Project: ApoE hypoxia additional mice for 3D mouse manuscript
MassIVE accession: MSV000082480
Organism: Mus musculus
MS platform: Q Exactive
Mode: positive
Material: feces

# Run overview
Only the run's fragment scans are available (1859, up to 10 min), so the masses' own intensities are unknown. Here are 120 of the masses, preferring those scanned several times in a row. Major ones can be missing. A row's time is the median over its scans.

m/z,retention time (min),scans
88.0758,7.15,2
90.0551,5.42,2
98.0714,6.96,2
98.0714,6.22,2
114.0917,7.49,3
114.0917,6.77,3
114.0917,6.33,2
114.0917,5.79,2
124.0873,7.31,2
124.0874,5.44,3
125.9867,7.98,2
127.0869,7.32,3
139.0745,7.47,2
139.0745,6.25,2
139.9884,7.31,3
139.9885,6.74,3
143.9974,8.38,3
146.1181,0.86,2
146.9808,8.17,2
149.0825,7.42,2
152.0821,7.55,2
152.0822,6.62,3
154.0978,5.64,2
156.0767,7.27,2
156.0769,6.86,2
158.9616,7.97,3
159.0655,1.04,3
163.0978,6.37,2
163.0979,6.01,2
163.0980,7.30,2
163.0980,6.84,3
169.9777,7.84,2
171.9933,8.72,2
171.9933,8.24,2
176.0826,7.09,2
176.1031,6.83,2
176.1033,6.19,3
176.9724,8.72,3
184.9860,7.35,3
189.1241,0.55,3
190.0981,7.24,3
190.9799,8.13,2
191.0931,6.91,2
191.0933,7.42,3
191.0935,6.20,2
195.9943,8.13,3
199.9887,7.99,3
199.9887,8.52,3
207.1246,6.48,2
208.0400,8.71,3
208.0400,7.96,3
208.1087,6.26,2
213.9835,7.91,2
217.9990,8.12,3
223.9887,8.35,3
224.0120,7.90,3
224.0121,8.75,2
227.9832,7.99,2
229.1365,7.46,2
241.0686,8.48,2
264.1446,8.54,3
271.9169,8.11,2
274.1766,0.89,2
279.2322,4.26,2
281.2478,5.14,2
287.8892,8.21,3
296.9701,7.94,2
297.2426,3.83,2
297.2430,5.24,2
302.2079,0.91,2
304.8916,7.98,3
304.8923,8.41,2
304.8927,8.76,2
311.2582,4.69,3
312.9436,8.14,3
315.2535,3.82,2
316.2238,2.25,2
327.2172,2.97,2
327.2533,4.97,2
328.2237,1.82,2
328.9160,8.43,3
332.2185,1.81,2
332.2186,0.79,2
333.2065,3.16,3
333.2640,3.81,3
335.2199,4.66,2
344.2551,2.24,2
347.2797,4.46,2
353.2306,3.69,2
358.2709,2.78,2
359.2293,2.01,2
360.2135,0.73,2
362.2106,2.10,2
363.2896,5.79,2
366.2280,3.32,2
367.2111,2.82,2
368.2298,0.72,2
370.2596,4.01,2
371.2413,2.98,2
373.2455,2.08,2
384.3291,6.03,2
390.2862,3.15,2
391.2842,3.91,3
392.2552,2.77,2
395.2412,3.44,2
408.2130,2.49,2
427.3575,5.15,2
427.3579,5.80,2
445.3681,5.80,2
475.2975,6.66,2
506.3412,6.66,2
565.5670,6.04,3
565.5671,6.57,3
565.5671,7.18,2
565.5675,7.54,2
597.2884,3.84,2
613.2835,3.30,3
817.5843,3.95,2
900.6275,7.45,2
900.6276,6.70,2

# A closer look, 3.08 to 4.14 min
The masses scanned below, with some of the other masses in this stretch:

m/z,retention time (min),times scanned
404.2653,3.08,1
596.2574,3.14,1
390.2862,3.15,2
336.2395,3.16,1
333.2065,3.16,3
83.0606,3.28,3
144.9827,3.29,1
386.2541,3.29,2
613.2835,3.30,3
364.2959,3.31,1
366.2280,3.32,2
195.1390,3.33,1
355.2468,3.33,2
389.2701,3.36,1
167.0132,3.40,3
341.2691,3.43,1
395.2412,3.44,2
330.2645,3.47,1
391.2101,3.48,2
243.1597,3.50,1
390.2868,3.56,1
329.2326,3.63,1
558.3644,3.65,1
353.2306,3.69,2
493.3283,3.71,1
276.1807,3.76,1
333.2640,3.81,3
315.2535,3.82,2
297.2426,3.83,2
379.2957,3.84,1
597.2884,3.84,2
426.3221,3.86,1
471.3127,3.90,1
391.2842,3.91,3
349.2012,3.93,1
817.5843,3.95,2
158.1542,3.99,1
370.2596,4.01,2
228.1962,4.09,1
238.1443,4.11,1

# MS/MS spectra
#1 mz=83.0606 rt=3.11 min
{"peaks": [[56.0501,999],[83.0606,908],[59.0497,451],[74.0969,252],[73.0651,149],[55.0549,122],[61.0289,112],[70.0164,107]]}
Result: [M+H]+ of C4H6N2; best candidate, uncertain: Fomepizole, Cc1cn[nH]c1.

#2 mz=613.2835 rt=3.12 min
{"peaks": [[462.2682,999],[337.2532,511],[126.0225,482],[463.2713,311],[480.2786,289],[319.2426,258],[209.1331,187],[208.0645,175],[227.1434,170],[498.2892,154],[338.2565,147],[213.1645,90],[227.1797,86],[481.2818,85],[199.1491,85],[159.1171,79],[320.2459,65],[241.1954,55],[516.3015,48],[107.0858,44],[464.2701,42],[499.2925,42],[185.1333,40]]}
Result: Composition C26H49N2O10S2+; not identified further. Confidence 0.99.
Annotated peaks:
- 516.3015 C26H46NO7S+
- 241.1954 C18H25+
- 227.1797 C17H23+
- 227.1434 C16H19O+
- 213.1645 C16H21+
- 208.0645 C7H14NO4S+
- 199.1491 C15H19+
- 185.1333 C14H17+
- 159.1171 C12H15+
- 126.0225 C2H8NO3S+
- 107.0858 C8H11+

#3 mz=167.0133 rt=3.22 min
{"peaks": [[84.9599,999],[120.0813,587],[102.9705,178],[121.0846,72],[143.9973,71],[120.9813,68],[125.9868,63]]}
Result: Probably not a sample metabolite as such: calcium adduct ion, CaC5H7N2O2+. A better scan would help confirm this. Confidence 0.84.

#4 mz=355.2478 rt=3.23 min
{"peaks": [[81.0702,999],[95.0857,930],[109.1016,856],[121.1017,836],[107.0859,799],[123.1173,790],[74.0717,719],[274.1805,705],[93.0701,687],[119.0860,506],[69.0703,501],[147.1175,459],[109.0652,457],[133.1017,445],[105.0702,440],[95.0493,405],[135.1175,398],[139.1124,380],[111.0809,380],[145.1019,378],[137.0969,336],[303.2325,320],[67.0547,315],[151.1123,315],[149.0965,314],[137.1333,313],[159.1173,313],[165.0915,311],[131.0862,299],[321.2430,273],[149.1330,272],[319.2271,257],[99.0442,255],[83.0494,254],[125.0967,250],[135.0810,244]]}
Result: Losses from the precursor: 2 H2O to 319.2271. Small ions: 159.1173 C12H15+, 151.1123 C10H15O+, 149.1330 C11H17+, 149.0965 C10H13O+, 147.1175 C11H15+, 145.1019 C11H13+, 139.1124 C9H15O+, 137.1333 C10H17+, 137.0969 C9H13O+, 135.1175 C10H15+, 135.0810 C9H11O+, 133.1017 C10H13+, 131.0862 C10H11+, 125.0967 C8H13O+, 123.1173 C9H15+, 121.1017 C9H13+, 119.0860 C9H11+, 111.0809 C7H11O+, 109.1016 C8H13+, 109.0652 C7H9O+, 107.0859 C8H11+, 105.0702 C8H9+, 99.0442 C5H7O2+, 95.0857 C7H11+, 95.0493 C6H7O+, 93.0701 C7H9+, 83.0494 C5H7O+, 81.0702 C6H9+, 74.0717 C2H8N3+, 69.0703 C5H9+, 67.0547 C5H7+.

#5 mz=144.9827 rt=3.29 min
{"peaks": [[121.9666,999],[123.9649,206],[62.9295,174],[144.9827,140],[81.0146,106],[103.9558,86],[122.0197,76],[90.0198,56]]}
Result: Reads as inorganic or metal-containing ion. Confidence 0.80.

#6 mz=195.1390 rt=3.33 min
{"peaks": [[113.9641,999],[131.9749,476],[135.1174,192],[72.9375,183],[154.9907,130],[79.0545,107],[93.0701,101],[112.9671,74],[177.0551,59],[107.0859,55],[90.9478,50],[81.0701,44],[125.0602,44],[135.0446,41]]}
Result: Ion C12H19O2+, likely [M+H]+ of C12H18O2; structure open. Some main peaks are unassigned, so the spectrum may be mixed.

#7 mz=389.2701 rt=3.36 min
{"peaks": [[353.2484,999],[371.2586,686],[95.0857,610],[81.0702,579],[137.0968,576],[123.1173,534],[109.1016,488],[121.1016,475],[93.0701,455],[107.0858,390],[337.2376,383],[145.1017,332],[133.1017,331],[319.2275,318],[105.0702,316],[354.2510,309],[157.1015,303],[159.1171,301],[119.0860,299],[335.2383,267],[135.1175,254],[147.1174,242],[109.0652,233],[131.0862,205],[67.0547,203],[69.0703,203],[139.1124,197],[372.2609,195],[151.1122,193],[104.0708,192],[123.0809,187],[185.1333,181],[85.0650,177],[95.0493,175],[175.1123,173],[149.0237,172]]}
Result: Losses from the precursor: 2 H2O to 353.2484, 3 H2O to 335.2383. Small ions: 159.1171 C12H15+, 157.1015 C12H13+, 151.1122 C10H15O+, 147.1174 C11H15+, 145.1017 C11H13+, 139.1124 C9H15O+, 137.0968 C9H13O+, 135.1175 C10H15+, 133.1017 C10H13+, 131.0862 C10H11+, 123.1173 C9H15+, 123.0809 C8H11O+, 121.1016 C9H13+, 119.0860 C9H11+, 109.1016 C8H13+, 109.0652 C7H9O+, 107.0858 C8H11+, 105.0702 C8H9+, 104.0708 C4H10NO2+, 95.0857 C7H11+, 95.0493 C6H7O+, 93.0701 C7H9+, 85.0650 C5H9O+, 81.0702 C6H9+, 69.0703 C5H9+, 67.0547 C5H7+.

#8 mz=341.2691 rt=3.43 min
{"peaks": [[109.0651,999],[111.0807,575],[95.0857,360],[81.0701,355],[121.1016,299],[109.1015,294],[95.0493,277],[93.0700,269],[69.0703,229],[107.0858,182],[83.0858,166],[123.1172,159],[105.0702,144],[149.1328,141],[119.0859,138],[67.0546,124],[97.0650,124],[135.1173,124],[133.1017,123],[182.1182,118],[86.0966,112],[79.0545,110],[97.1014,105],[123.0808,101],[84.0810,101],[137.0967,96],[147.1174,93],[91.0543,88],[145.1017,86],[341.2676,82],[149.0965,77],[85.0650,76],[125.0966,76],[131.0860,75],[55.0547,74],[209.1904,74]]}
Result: Small ions: 149.1328 C11H17+, 137.0967 C9H13O+, 135.1173 C10H15+, 133.1017 C10H13+, 131.0860 C10H11+, 125.0966 C8H13O+, 123.1172 C9H15+, 123.0808 C8H11O+, 121.1016 C9H13+, 119.0859 C9H11+, 111.0807 C7H11O+, 109.1015 C8H13+, 109.0651 C7H9O+, 107.0858 C8H11+, 105.0702 C8H9+, 97.1014 C7H13+, 97.0650 C6H9O+, 95.0857 C7H11+, 95.0493 C6H7O+, 93.0700 C7H9+, 91.0543 C7H7+, 86.0966 C5H12N+, 85.0650 C5H9O+, 84.0810 C5H10N+, 83.0858 C6H11+, 81.0701 C6H9+, 79.0545 C6H7+, 69.0703 C5H9+, 67.0546 C5H7+, 55.0547 C4H7+.

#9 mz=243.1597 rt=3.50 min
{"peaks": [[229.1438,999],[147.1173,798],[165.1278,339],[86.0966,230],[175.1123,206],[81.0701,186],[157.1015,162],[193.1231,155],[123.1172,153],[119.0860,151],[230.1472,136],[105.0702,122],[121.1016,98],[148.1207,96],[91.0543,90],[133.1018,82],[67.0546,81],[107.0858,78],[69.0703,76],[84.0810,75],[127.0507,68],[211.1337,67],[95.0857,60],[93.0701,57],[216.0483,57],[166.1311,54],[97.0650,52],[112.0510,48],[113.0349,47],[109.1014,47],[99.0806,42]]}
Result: Small ions: 165.1278 C11H17O+, 123.1172 C9H15+, 121.1016 C9H13+, 107.0858 C8H11+, 97.0650 C6H9O+, 95.0857 C7H11+, 93.0701 C7H9+, 86.0966 C5H12N+, 84.0810 C5H10N+, 81.0701 C6H9+, 69.0703 C5H9+, 67.0546 C5H7+. Often a marker: 86.0966 (leucine or isoleucine immonium); isomers are possible.

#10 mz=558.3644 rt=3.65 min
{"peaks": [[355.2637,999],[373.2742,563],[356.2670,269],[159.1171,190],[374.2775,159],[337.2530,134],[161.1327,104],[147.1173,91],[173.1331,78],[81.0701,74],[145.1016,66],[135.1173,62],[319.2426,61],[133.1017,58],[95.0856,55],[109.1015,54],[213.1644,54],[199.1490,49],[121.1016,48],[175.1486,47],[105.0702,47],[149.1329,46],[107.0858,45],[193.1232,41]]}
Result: Ion C29H52NO9+, likely [M+NH4]+ of C29H48O9; structure open. Some main peaks are unassigned, so the spectrum may be mixed.

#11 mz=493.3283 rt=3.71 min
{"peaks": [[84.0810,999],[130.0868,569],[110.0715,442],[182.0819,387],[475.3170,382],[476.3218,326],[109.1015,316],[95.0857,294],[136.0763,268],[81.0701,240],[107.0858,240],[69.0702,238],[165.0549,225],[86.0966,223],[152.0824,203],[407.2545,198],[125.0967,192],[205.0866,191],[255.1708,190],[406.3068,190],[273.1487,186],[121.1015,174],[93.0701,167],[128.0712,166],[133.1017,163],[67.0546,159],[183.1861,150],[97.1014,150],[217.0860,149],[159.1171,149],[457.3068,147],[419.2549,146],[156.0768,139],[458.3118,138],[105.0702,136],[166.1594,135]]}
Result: Ion C27H45N2O6+, likely [M+H]+ of C27H44N2O6; structure open. Confidence 0.75.
Annotated peaks:
- 475.3170 C27H43N2O5+
- 457.3068 C27H41N2O4+
- 419.2549 C23H35N2O5+
- 407.2545 C22H35N2O5+
- 273.1487 C17H21O3+
- 255.1708 C13H23N2O3+
- 217.0860 C13H13O3+
- 205.0866 C12H13O3+
- 183.1861 C11H23N2+
- 182.0819 C9H12NO3+
- 166.1594 C11H20N+
- 165.0549 C9H9O3+
- 159.1171 C12H15+
- 136.0763 C8H10NO+
- 133.1017 C10H13+
- 130.0868 C6H12NO2+
- 128.0712 C6H10NO2+
- 125.0967 C8H13O+
- 121.1015 C9H13+
- 109.1015 C8H13+
- 107.0858 C8H11+
- 105.0702 C8H9+
- 97.1014 C7H13+
- 95.0857 C7H11+
- 93.0701 C7H9+
- 86.0966 C5H12N+
- 84.0810 C5H10N+
- 81.0701 C6H9+
- 69.0702 C5H9+
- 67.0546 C5H7+

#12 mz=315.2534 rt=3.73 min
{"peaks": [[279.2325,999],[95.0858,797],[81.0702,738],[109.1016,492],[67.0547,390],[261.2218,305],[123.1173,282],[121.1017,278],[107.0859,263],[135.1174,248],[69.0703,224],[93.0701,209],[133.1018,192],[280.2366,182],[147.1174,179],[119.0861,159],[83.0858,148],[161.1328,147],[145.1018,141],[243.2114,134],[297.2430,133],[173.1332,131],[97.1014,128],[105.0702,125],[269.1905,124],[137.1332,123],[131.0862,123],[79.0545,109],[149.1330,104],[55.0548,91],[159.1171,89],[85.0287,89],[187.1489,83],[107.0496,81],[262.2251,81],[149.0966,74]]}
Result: A weak lead: FA 18:1;O2, C18H34O4, [M+H]+. Confidence 0.53.
Annotated peaks:
- 297.2430 C18H33O3+
- 279.2325 C18H31O2+
- 261.2218 C18H29O+
- 243.2114 C18H27+
- 173.1332 C13H17+
- 161.1328 C12H17+
- 159.1171 C12H15+
- 149.1330 C11H17+
- 149.0966 C10H13O+
- 147.1174 C11H15+
- 145.1018 C11H13+
- 137.1332 C10H17+
- 135.1174 C10H15+
- 133.1018 C10H13+
- 131.0862 C10H11+
- 123.1173 C9H15+
- 121.1017 C9H13+
- 119.0861 C9H11+
- 109.1016 C8H13+
- 107.0859 C8H11+
- 107.0496 C7H7O+
- 105.0702 C8H9+
- 97.1014 C7H13+
- 95.0858 C7H11+
- 93.0701 C7H9+
- 85.0287 C4H5O2+
- 83.0858 C6H11+
- 81.0702 C6H9+
- 79.0545 C6H7+
- 69.0703 C5H9+
- 67.0547 C5H7+
- 55.0548 C4H7+

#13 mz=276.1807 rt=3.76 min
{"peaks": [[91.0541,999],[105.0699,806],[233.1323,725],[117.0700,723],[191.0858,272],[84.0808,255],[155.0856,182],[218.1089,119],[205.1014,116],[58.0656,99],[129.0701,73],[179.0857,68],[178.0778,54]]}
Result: Tentative composition C13H26NO5+. A better scan would help confirm this. Confidence 0.89.
Annotated peaks:
- 129.0701 C10H9+
- 117.0700 C9H9+
- 105.0699 C8H9+
- 91.0541 C7H7+

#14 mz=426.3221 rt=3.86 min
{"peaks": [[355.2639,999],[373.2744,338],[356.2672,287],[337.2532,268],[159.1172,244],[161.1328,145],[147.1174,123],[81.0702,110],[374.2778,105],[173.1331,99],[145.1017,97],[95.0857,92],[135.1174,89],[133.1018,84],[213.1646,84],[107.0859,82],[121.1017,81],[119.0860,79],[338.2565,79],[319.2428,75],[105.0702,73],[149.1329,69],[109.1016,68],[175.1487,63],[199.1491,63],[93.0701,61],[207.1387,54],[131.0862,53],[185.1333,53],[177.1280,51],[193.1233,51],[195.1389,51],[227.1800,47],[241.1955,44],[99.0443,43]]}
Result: Level 3: C24H40O5 | [M+NH4]+ | cholic acid or isomer | CC(CCC(=O)O)C1CCC2C3C(O)CC4CC(O)CCC4(C)C3CC(O)C12C. (Steroids and steroid derivatives).
Annotated peaks:
- 373.2744 C24H37O3+
- 355.2639 C24H35O2+
- 337.2532 C24H33O+
- 227.1800 C17H23+
- 213.1646 C16H21+
- 207.1387 C13H19O2+
- 199.1491 C15H19+
- 185.1333 C14H17+
- 175.1487 C13H19+
- 173.1331 C13H17+
- 161.1328 C12H17+
- 159.1172 C12H15+
- 149.1329 C11H17+
- 147.1174 C11H15+
- 145.1017 C11H13+
- 135.1174 C10H15+
- 133.1018 C10H13+
- 131.0862 C10H11+
- 121.1017 C9H13+
- 119.0860 C9H11+
- 109.1016 C8H13+
- 107.0859 C8H11+
- 105.0702 C8H9+
- 99.0443 C5H7O2+
- 95.0857 C7H11+
- 93.0701 C7H9+
- 81.0702 C6H9+

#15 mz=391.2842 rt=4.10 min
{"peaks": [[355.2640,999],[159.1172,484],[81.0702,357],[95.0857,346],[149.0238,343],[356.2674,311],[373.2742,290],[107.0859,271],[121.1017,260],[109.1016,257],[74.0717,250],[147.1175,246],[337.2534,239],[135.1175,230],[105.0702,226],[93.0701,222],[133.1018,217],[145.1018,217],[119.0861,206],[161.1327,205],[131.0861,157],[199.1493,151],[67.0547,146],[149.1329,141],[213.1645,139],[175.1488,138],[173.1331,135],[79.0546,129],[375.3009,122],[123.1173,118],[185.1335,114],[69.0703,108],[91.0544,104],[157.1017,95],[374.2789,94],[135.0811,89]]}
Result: This mass peaks at the same time as that of scan 14, and the two masses fit one molecule, C24H40O5, as [M+NH4]+ there and [M+H-H2O]+ here. That would make the ion C24H39O4+.
Annotated peaks:
- 373.2742 C24H37O3+
- 355.2640 C24H35O2+
- 337.2534 C24H33O+
- 213.1645 C16H21+
- 199.1493 C15H19+
- 185.1335 C14H17+
- 175.1488 C13H19+
- 173.1331 C13H17+
- 161.1327 C12H17+
- 159.1172 C12H15+
- 157.1017 C12H13+
- 149.1329 C11H17+
- 149.0238 C8H5O3+
- 147.1175 C11H15+
- 145.1018 C11H13+
- 135.1175 C10H15+
- 135.0811 C9H11O+
- 133.1018 C10H13+
- 131.0861 C10H11+
- 123.1173 C9H15+
- 121.1017 C9H13+
- 119.0861 C9H11+
- 109.1016 C8H13+
- 107.0859 C8H11+
- 105.0702 C8H9+
- 95.0857 C7H11+
- 93.0701 C7H9+
- 91.0544 C7H7+
- 81.0702 C6H9+
- 79.0546 C6H7+
- 69.0703 C5H9+
- 67.0547 C5H7+

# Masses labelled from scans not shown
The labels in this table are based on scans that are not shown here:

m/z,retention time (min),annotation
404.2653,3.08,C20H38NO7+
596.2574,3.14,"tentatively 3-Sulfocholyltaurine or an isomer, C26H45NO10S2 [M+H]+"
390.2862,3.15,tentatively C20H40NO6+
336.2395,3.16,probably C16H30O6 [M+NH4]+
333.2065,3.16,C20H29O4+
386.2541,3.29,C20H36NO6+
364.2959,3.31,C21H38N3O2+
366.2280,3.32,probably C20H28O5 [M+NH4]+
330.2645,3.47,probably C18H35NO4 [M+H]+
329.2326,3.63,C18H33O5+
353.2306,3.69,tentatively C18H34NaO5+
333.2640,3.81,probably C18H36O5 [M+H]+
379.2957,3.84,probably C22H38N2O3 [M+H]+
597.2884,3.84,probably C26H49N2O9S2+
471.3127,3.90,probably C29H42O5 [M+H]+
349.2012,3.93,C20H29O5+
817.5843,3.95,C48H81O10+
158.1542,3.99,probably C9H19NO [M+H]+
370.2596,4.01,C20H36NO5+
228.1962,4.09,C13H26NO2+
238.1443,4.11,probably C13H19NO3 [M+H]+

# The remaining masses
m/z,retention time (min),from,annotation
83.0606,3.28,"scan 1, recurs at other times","tentatively Fomepizole, C4H6N2 [M+H]+ (perhaps background, or a peak's tail)"
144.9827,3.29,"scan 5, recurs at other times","probably an inorganic or metal-containing ion (perhaps background, or a peak's tail)"
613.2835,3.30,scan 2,C26H49N2O10S2+
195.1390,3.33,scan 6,probably C12H18O2 [M+H]+ (the spectrum may be mixed)
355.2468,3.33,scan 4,no label
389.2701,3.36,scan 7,no label
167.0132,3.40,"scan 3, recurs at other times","probably a calcium adduct ion (perhaps background, or a peak's tail)"
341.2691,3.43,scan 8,no label
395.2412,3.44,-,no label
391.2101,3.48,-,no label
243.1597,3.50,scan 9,no label
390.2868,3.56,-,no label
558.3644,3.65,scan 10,probably C29H48O9 [M+NH4]+ (the spectrum may be mixed)
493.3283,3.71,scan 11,probably C27H44N2O6 [M+H]+
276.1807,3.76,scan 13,tentatively C13H26NO5+
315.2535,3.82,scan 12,"tentatively FA 18:1;O2, C18H34O4 [M+H]+"
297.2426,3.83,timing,probably [M+H-H2O]+ of the molecule that gives 315.2535 (tentatively FA 18:1;O2)
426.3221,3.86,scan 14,"tentatively cholic acid or an isomer, C24H40O5 [M+NH4]+"
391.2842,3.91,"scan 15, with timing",probably [M+H-H2O]+ of the molecule that gives 426.3221 (tentatively cholic acid or an isomer)

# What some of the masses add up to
- At 3.82 min, 2 masses probably come from one molecule, tentatively FA 18:1;O2 (C18H34O4): 315.2535 [M+H]+ and 297.2426 [M+H-H2O]+.
- At 3.86 min, 2 masses probably come from one molecule, tentatively cholic acid or an isomer (C24H40O5): 426.3221 [M+NH4]+ and 391.2842 [M+H-H2O]+.